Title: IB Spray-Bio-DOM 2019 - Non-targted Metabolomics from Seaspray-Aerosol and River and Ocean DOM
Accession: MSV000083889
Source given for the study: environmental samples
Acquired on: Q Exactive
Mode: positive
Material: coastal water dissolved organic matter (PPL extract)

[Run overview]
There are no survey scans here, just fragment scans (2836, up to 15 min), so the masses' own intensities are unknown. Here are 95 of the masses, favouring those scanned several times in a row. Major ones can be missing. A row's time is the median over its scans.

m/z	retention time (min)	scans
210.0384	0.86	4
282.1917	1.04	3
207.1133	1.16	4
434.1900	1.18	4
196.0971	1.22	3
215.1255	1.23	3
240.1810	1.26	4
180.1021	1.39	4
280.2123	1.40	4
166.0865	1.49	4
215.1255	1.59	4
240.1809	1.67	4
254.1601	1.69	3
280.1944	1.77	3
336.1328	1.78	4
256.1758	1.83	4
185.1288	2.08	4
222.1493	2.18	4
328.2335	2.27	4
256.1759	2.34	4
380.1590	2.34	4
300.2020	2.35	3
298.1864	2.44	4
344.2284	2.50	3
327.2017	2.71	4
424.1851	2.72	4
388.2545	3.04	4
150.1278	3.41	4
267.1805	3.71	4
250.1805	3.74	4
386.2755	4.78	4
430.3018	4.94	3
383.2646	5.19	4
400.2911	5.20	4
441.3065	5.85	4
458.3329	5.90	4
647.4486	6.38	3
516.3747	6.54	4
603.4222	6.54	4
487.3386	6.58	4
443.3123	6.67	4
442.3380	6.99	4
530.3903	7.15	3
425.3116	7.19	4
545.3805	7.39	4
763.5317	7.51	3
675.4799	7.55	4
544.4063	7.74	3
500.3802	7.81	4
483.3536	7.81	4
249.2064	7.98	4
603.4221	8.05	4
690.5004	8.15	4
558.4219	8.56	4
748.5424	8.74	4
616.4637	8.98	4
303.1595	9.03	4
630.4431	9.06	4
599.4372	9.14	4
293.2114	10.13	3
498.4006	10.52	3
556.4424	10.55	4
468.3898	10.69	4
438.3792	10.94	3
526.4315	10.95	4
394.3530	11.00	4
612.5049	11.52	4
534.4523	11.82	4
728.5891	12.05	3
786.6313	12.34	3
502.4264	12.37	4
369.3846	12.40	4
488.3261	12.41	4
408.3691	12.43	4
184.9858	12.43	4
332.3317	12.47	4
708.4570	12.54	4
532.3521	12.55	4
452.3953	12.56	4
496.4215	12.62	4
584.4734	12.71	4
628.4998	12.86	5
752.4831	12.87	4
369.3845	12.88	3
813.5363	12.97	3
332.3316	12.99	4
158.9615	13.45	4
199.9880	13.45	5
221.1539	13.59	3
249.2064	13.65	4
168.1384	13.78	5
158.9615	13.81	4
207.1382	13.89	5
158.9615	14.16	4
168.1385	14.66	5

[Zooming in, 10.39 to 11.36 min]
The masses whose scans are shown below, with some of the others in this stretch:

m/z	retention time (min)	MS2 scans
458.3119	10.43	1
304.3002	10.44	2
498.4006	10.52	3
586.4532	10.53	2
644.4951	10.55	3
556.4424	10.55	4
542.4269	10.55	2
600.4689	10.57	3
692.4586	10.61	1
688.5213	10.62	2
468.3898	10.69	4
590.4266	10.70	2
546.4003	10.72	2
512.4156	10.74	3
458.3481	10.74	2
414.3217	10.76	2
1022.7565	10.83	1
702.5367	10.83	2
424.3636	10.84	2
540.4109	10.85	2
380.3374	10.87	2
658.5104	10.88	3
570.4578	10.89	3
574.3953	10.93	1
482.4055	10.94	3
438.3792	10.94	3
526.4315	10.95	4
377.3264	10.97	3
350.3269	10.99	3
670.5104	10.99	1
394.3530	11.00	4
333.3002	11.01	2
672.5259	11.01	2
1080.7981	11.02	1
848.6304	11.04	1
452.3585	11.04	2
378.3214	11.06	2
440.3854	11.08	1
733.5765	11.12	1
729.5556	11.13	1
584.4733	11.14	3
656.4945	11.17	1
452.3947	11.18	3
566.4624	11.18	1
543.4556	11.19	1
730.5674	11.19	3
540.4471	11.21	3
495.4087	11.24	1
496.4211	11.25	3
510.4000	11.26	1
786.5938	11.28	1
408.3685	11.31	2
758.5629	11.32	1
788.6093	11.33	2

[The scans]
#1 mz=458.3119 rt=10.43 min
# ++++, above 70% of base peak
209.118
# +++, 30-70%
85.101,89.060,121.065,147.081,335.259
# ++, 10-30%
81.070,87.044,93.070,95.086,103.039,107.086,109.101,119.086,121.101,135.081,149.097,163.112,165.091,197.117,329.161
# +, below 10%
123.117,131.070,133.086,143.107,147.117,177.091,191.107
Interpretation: C24H44NO7+; most likely C24H40O7 as [M+NH4]+. No structure assigned. (p = 0.71).
Peak assignments: 81.070 C6H9+ | 85.101 C6H13+ | 87.044 C4H7O2+ | 93.070 C7H9+ | 95.086 C7H11+ | 103.039 C4H7O3+ | 107.086 C8H11+ | 109.101 C8H13+ | 119.086 C9H11+ | 121.065 C8H9O+ | 121.101 C9H13+ | 123.117 C9H15+ | 131.070 C6H11O3+ | 135.081 C9H11O+ | 143.107 C8H15O2+ | 147.081 C10H11O+ | 147.117 C11H15+ | 149.097 C10H13O+ | 163.112 C11H15O+ | 165.091 C10H13O2+ | 177.091 C11H13O2+ | 191.107 C12H15O2+ | 197.117 C11H17O3+ | 209.118 C12H17O3+ | 335.259 C21H35O3+

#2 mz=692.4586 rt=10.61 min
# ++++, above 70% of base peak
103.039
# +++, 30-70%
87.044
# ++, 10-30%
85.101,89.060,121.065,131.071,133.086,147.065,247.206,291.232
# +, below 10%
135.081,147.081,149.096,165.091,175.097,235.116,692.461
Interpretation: Tentatively CCCCCCCCCc1ccc(OCCOCCOCCOCCOCCOCCOCCOCCOCCOCC(=O)O)cc1 or a related isomer (C35H62O12, [M+NH4]+). (p = 0.52).
Ranked candidates for C35H62O12 [M+NH4]+: CCCCCCCCCc1ccc(OCCOCCOCCOCCOCCOCCOCCOCCOCCOCC(=O)O)cc1, p=0.27 | CCC(C)CCC(CC)c1ccc(OCCOCCOCCOCCOCCOCCOCCOCCOCCOCC(=O)O)cc1, p=0.03 | something else, p=0.70
Peak assignments: 85.101 C6H13+ | 87.044 C4H7O2+ | 89.060 C4H9O2+ | 103.039 C4H7O3+ | 121.065 C8H9O+ | 131.071 C6H11O3+ | 135.081 C9H11O+ | 147.065 C6H11O4+ | 147.081 C10H11O+ | 149.096 C10H13O+ | 165.091 C10H13O2+ | 175.097 C8H15O4+ | 247.206 C17H27O+ | 291.232 C19H31O2+ | 692.461 precursor

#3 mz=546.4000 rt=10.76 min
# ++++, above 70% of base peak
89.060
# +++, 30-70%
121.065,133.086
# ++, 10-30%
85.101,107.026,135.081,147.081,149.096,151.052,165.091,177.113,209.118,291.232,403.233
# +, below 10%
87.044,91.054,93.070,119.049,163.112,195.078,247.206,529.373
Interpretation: Tentatively CCCCCCCCCc1ccc(OCCOCCOCCOCCOCCOCCOCCO)cc1 or a related isomer (C29H52O8, [M+NH4]+). (p = 0.52). Likely class: Benzene and substituted derivatives.
Ranked candidates for C29H52O8 [M+NH4]+: CCCCCCCCCc1ccc(OCCOCCOCCOCCOCCOCCOCCO)cc1, p=0.22 | CCCCCCC(C)(C)c1ccc(OCCOCCOCCOCCOCCOCCOCCO)cc1, p=0.18 | something else, p=0.60
Peak assignments: 85.101 C6H13+ | 87.044 C4H7O2+ | 91.054 C7H7+ | 93.070 C7H9+ | 119.049 C8H7O+ | 121.065 C8H9O+ | 135.081 C9H11O+ | 147.081 C10H11O+ | 149.096 C10H13O+ | 163.112 C11H15O+ | 165.091 C10H13O2+ | 209.118 C12H17O3+ | 247.206 C17H27O+ | 291.232 C19H31O2+ | 403.233 C20H35O8+ | 529.373 C29H53O8+

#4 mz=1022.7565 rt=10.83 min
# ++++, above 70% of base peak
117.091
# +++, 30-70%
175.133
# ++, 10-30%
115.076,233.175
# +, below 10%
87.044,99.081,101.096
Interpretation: Tentatively CC(O)COC(C)COC(C)COC(C)COC(C)COC(C)COC(C)COC(C)COC(C)COC(C)COC(C)COC(C)COC(C)COC(C)COC(C)COC(C)COC(C)CO (C51H104O18, [M+NH4]+). (p = 0.61).
Ranked candidates for C51H104O18 [M+NH4]+: CC(O)COC(C)COC(C)COC(C)COC(C)COC(C)COC(C)COC(C)COC(C)COC(C)COC(C)COC(C)COC(C)COC(C)COC(C)COC(C)COC(C)CO, p=0.61 | something else, p=0.39
Peak assignments: 87.044 C4H7O2+ | 99.081 C6H11O+ | 101.096 C6H13O+ | 115.076 C6H11O2+ | 117.091 C6H13O2+ | 175.133 C9H19O3+ | 233.175 C12H25O4+

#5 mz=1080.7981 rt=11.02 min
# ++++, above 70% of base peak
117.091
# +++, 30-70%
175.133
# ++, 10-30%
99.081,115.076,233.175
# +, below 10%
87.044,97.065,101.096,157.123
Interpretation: Tentatively CC(O)COC(C)COC(C)COC(C)COC(C)COC(C)COC(C)COC(C)COC(C)COC(C)COC(C)COC(C)COC(C)COC(C)COC(C)COC(C)COC(C)COC(C)CO (C54H110O19, [M+NH4]+). (p = 0.64). Likely class: Organooxygen compounds.
Ranked candidates for C54H110O19 [M+NH4]+: CC(O)COC(C)COC(C)COC(C)COC(C)COC(C)COC(C)COC(C)COC(C)COC(C)COC(C)COC(C)COC(C)COC(C)COC(C)COC(C)COC(C)COC(C)CO, p=0.64 | something else, p=0.36
Peak assignments: 87.044 C4H7O2+ | 97.065 C6H9O+ | 99.081 C6H11O+ | 101.096 C6H13O+ | 115.076 C6H11O2+ | 117.091 C6H13O2+ | 157.123 C9H17O2+ | 175.133 C9H19O3+ | 233.175 C12H25O4+

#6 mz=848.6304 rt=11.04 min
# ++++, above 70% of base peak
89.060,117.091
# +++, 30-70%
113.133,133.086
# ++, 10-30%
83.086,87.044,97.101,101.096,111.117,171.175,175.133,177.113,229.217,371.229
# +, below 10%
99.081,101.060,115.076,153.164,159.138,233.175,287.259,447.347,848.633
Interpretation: Fragments with one fitting formula: 171.175 C11H23O+, 153.164 C11H21+, 117.091 C6H13O2+, 115.076 C6H11O2+, 113.133 C8H17+, 111.117 C8H15+, 101.096 C6H13O+, 101.060 C5H9O2+, 99.081 C6H11O+, 97.101 C7H13+, 89.060 C4H9O2+, 87.044 C4H7O2+, 83.086 C6H11+.

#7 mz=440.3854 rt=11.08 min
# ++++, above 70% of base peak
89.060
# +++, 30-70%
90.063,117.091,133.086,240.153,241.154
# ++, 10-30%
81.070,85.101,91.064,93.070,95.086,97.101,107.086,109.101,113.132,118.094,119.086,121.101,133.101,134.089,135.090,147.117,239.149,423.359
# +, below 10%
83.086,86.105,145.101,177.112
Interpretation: Losses from the precursor: NH3 to 423.359. Fragments with one fitting formula: 147.117 C11H15+, 145.101 C11H13+, 121.101 C9H13+, 119.086 C9H11+, 117.091 C6H13O2+, 113.132 C8H17+, 109.101 C8H13+, 107.086 C8H11+, 97.101 C7H13+, 95.086 C7H11+, 93.070 C7H9+, 89.060 C4H9O2+, 85.101 C6H13+, 83.086 C6H11+, 81.070 C6H9+.

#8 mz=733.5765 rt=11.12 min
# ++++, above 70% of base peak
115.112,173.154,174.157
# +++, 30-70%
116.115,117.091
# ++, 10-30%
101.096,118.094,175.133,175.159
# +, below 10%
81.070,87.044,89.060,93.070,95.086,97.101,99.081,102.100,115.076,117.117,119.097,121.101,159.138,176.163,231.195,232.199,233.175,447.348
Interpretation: Fragments with one fitting formula: 173.154 C10H21O2+, 117.091 C6H13O2+, 115.112 C7H15O+, 115.076 C6H11O2+, 101.096 C6H13O+, 99.081 C6H11O+, 97.101 C7H13+, 95.086 C7H11+, 87.044 C4H7O2+.

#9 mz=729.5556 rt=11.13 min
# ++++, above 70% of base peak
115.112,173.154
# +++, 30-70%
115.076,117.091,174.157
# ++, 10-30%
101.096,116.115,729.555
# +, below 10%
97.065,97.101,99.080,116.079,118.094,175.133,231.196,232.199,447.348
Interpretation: Candidate ion formulas, none certain: C40H78N2O7P+ 0.17. Fragments with one fitting formula: 173.154 C10H21O2+, 117.091 C6H13O2+, 115.112 C7H15O+, 115.076 C6H11O2+, 101.096 C6H13O+, 99.080 C6H11O+, 97.101 C7H13+, 97.065 C6H9O+.

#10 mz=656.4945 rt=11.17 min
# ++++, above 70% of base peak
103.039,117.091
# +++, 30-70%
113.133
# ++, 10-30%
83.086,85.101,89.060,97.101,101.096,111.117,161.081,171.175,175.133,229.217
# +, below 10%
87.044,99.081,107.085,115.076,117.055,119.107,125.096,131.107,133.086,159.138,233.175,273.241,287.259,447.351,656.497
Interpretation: C33H70NO11+; most likely C33H66O11 as [M+NH4]+. No structure assigned. This scan alone may not settle the call. (p = 0.87).
Peak assignments: 83.086 C6H11+ | 85.101 C6H13+ | 87.044 C4H7O2+ | 89.060 C4H9O2+ | 97.101 C7H13+ | 99.081 C6H11O+ | 101.096 C6H13O+ | 103.039 C4H7O3+ | 107.085 C8H11+ | 111.117 C8H15+ | 113.133 C8H17+ | 115.076 C6H11O2+ | 117.055 C5H9O3+ | 117.091 C6H13O2+ | 119.107 C6H15O2+ | 125.096 C8H13O+ | 131.107 C7H15O2+ | 159.138 C9H19O2+ | 161.081 C7H13O4+ | 171.175 C11H23O+ | 175.133 C9H19O3+ | 229.217 C14H29O2+ | 233.175 C12H25O4+ | 287.259 C17H35O3+ | 656.497 precursor

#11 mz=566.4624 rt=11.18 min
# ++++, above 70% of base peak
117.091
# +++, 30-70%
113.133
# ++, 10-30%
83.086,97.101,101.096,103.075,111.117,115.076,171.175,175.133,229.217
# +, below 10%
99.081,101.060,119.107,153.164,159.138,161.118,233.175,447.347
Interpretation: Ion formula probably C30H64NO8+. This ion alone may not settle the call. (p = 0.85).
Peak assignments: 83.086 C6H11+ | 97.101 C7H13+ | 99.081 C6H11O+ | 101.060 C5H9O2+ | 101.096 C6H13O+ | 103.075 C5H11O2+ | 111.117 C8H15+ | 113.133 C8H17+ | 115.076 C6H11O2+ | 117.091 C6H13O2+ | 119.107 C6H15O2+ | 153.164 C11H21+ | 159.138 C9H19O2+ | 161.118 C8H17O3+ | 171.175 C11H23O+ | 175.133 C9H19O3+ | 229.217 C14H29O2+ | 233.175 C12H25O4+

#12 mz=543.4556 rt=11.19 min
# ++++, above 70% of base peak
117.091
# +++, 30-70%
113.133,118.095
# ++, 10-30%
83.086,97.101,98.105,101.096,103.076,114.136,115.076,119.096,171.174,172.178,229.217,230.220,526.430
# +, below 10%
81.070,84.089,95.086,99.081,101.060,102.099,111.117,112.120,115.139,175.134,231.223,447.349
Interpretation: Losses from the precursor: NH3 to 526.430. Fragments with one fitting formula: 171.174 C11H23O+, 117.091 C6H13O2+, 115.076 C6H11O2+, 113.133 C8H17+, 111.117 C8H15+, 103.076 C5H11O2+, 101.096 C6H13O+, 101.060 C5H9O2+, 99.081 C6H11O+, 97.101 C7H13+, 95.086 C7H11+, 83.086 C6H11+, 81.070 C6H9+.

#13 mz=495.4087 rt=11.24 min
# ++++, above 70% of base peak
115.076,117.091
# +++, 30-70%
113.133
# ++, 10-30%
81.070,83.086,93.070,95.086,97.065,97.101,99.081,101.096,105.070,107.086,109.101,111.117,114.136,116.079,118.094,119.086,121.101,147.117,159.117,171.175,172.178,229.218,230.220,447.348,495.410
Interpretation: Fragments with one fitting formula: 171.175 C11H23O+, 159.117 C12H15+, 147.117 C11H15+, 121.101 C9H13+, 119.086 C9H11+, 117.091 C6H13O2+, 115.076 C6H11O2+, 113.133 C8H17+, 111.117 C8H15+, 109.101 C8H13+, 107.086 C8H11+, 105.070 C8H9+, 101.096 C6H13O+, 99.081 C6H11O+, 97.101 C7H13+, 97.065 C6H9O+, 95.086 C7H11+, 93.070 C7H9+, 83.086 C6H11+, 81.070 C6H9+.

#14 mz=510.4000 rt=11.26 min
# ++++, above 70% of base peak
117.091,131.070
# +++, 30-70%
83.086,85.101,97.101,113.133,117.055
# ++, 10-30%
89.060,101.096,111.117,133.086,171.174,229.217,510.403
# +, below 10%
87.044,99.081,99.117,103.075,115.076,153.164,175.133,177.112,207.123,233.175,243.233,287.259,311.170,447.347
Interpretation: C26H56NO8+; most likely C26H52O8 as [M+NH4]+. No structure assigned. (p = 0.79).
Peak assignments: 83.086 C6H11+ | 85.101 C6H13+ | 87.044 C4H7O2+ | 89.060 C4H9O2+ | 97.101 C7H13+ | 99.081 C6H11O+ | 99.117 C7H15+ | 101.096 C6H13O+ | 103.075 C5H11O2+ | 111.117 C8H15+ | 113.133 C8H17+ | 115.076 C6H11O2+ | 117.055 C5H9O3+ | 117.091 C6H13O2+ | 131.070 C6H11O3+ | 153.164 C11H21+ | 171.174 C11H23O+ | 175.133 C9H19O3+ | 177.112 C8H17O4+ | 207.123 C9H19O5+ | 229.217 C14H29O2+ | 233.175 C12H25O4+ | 243.233 C15H31O2+ | 287.259 C17H35O3+ | 311.170 C13H27O8+ | 510.403 precursor

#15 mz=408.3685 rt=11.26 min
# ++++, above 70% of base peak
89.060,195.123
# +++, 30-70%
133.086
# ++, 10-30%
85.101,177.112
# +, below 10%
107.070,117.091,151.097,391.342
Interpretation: Tentatively 2-[2-[2-(2-tetradecoxyethoxy)ethoxy]ethoxy]ethanol, CCCCCCCCCCCCCCOCCOCCOCCOCCO or a related isomer (C22H46O5, [M+NH4]+). (p = 0.51). Likely class: Organooxygen compounds.
Ranked candidates for C22H46O5 [M+NH4]+: 2-[2-[2-(2-tetradecoxyethoxy)ethoxy]ethoxy]ethanol, CCCCCCCCCCCCCCOCCOCCOCCOCCO, p=0.37 | something else, p=0.63
Peak assignments: 85.101 C6H13+ | 107.070 C4H11O3+ | 117.091 C6H13O2+ | 151.097 C6H15O4+ | 195.123 C8H19O5+ | 391.342 C22H47O5+

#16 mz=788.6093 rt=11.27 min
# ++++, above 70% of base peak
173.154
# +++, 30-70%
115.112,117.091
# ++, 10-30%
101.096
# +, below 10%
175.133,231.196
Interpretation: C40H86NO13+; most likely C40H82O13 as [M+NH4]+. No structure assigned. (p = 0.88). Likely class: Organooxygen compounds.
Ranked candidates for C40H82O13 [M+NH4]+: CCCCOCC(C)OCC(C)OCC(C)OCC(C)OCC(C)OCC(C)OCC(C)OCC(C)OCC(C)OCC(C)OCC(C)OCC(C)O, p=0.49 | CCCCOC(C)COC(C)COC(C)COC(C)COC(C)COC(C)COC(C)COC(C)COC(C)COC(C)COC(C)COC(C)CO, p=0.15 | something else, p=0.36
Peak assignments: 101.096 C6H13O+ | 115.112 C7H15O+ | 117.091 C6H13O2+ | 173.154 C10H21O2+ | 175.133 C9H19O3+ | 231.196 C13H27O3+

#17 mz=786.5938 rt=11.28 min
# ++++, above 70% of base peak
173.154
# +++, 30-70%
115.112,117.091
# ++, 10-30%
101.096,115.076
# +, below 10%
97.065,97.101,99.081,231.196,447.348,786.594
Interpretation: Ion formula probably C40H84NO13+. (p = 0.65).
Peak assignments: 97.065 C6H9O+ | 97.101 C7H13+ | 99.081 C6H11O+ | 101.096 C6H13O+ | 115.076 C6H11O2+ | 115.112 C7H15O+ | 117.091 C6H13O2+ | 173.154 C10H21O2+ | 231.196 C13H27O3+ | 786.594 precursor

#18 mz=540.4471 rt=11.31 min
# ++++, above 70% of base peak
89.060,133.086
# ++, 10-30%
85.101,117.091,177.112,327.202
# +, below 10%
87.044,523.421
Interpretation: Tentatively CCCCCCCCCCCCCCOCCOCCOCCOCCOCCOCCOCCO or a related isomer (C28H58O8, [M+NH4]+). (p = 0.51).
Ranked candidates for C28H58O8 [M+NH4]+: CCCCCCCCCCCCCCOCCOCCOCCOCCOCCOCCOCCO, p=0.35 | something else, p=0.65
Peak assignments: 85.101 C6H13+ | 87.044 C4H7O2+ | 117.091 C6H13O2+ | 327.202 C14H31O8+ | 523.421 C28H59O8+

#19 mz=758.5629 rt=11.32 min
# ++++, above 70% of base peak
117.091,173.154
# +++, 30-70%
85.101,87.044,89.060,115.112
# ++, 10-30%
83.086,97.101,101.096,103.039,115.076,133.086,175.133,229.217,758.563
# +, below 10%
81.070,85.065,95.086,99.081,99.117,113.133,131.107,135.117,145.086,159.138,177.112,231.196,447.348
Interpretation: C38H80NO13+; most likely C38H76O13 as [M+NH4]+. No structure assigned. This scan alone may not settle the call. (p = 0.88).
Ranked candidates for C38H76O13 [M+NH4]+: CCCCCCCCCCCCCCCC(=O)OCCOCCOCCOCCOCCOCCOCCOCCOCCOCCOCCO, p=0.30 | something else, p=0.70
Peak assignments: 81.070 C6H9+ | 83.086 C6H11+ | 85.065 C5H9O+ | 85.101 C6H13+ | 87.044 C4H7O2+ | 89.060 C4H9O2+ | 95.086 C7H11+ | 97.101 C7H13+ | 99.081 C6H11O+ | 99.117 C7H15+ | 101.096 C6H13O+ | 103.039 C4H7O3+ | 113.133 C8H17+ | 115.076 C6H11O2+ | 115.112 C7H15O+ | 117.091 C6H13O2+ | 131.107 C7H15O2+ | 135.117 C10H15+ | 145.086 C7H13O3+ | 159.138 C9H19O2+ | 173.154 C10H21O2+ | 175.133 C9H19O3+ | 177.112 C8H17O4+ | 229.217 C14H29O2+ | 231.196 C13H27O3+ | 758.563 precursor

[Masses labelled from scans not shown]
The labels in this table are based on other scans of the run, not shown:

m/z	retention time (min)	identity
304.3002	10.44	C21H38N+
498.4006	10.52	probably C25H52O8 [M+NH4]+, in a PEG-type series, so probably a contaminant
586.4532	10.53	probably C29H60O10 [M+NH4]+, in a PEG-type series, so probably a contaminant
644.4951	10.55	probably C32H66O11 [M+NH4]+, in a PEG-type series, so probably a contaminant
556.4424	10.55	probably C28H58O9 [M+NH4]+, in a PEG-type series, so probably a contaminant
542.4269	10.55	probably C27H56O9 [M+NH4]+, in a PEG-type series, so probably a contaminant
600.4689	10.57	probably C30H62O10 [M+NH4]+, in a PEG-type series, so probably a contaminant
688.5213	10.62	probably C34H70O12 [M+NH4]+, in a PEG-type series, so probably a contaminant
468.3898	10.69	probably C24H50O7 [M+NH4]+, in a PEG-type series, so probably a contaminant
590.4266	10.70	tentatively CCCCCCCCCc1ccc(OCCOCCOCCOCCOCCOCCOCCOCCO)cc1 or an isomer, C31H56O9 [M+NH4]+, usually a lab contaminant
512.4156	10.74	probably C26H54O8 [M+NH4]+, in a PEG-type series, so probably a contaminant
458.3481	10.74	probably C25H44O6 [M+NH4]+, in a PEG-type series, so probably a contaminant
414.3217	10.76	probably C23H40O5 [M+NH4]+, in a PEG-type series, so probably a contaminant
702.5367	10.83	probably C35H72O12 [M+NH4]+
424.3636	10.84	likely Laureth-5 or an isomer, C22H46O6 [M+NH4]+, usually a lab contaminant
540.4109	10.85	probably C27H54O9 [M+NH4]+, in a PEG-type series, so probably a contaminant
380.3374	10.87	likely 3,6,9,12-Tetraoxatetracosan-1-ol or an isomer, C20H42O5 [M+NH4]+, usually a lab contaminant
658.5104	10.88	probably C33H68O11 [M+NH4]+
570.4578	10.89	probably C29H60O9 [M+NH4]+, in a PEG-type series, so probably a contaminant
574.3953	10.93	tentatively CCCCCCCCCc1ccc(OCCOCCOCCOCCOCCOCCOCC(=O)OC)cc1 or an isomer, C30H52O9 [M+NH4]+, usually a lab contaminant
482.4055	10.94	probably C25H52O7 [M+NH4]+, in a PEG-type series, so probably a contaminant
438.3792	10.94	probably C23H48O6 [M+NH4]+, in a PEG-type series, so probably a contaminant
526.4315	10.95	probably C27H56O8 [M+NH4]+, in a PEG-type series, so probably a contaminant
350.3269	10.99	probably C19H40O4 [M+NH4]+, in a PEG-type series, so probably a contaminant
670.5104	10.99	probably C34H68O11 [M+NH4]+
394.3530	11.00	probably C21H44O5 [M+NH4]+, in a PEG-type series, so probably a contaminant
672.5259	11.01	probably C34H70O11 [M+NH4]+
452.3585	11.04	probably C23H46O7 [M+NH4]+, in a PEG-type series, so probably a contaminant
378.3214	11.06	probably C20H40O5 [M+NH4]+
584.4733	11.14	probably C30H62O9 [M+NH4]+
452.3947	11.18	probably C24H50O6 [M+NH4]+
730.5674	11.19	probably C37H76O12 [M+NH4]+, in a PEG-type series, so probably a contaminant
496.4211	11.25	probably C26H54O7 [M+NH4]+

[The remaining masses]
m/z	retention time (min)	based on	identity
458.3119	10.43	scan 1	probably C24H40O7 [M+NH4]+
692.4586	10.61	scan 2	tentatively CCCCCCCCCc1ccc(OCCOCCOCCOCCOCCOCCOCCOCCOCCOCC(=O)O)cc1 or an isomer, C35H62O12 [M+NH4]+, usually a lab contaminant
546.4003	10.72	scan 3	tentatively CCCCCCCCCc1ccc(OCCOCCOCCOCCOCCOCCOCCO)cc1 or an isomer, C29H52O8 [M+NH4]+, usually a lab contaminant
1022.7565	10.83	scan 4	tentatively CC(O)COC(C)COC(C)COC(C)COC(C)COC(C)COC(C)COC(C)COC(C)COC(C)COC(C)COC(C)COC(C)COC(C)COC(C)COC(C)COC(C)CO, C51H104O18 [M+NH4]+, usually a lab contaminant
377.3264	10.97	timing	probably [M+H]+ of the molecule that gives 394.3530 (C21H44O5), in a PEG-type series, so probably a contaminant
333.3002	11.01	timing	probably [M+H]+ of the molecule that gives 350.3269 (C19H40O4), in a PEG-type series, so probably a contaminant
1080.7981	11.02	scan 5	tentatively CC(O)COC(C)COC(C)COC(C)COC(C)COC(C)COC(C)COC(C)COC(C)COC(C)COC(C)COC(C)COC(C)COC(C)COC(C)COC(C)COC(C)COC(C)CO, C54H110O19 [M+NH4]+, usually a lab contaminant
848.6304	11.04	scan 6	unassigned
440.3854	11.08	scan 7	unassigned
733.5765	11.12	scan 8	unassigned
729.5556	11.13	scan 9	unassigned
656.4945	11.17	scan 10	probably C33H66O11 [M+NH4]+
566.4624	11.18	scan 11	tentatively C30H64NO8+
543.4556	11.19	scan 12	unassigned
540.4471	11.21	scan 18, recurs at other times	tentatively CCCCCCCCCCCCCCOCCOCCOCCOCCOCCOCCOCCO or an isomer, C28H58O8 [M+NH4]+, usually a lab contaminant (perhaps background, or a peak's tail)
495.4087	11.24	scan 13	unassigned
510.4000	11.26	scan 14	probably C26H52O8 [M+NH4]+, in a PEG-type series, so probably a contaminant
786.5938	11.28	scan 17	tentatively C40H84NO13+
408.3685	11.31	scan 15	tentatively 2-[2-[2-(2-tetradecoxyethoxy)ethoxy]ethoxy]ethanol or an isomer, C22H46O5 [M+NH4]+, usually a lab contaminant
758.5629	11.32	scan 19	probably C38H76O13 [M+NH4]+
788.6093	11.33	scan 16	probably C40H82O13 [M+NH4]+, in a PEG-type series, so probably a contaminant

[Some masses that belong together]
- At 10.99 min, 2 masses probably come from one molecule, C19H40O4, in a PEG-type series, so probably a contaminant: 350.3269 [M+NH4]+ and 333.3002 [M+H]+.
- At 11.00 min, 2 masses probably come from one molecule, C21H44O5, in a PEG-type series, so probably a contaminant: 394.3530 [M+NH4]+ and 377.3264 [M+H]+.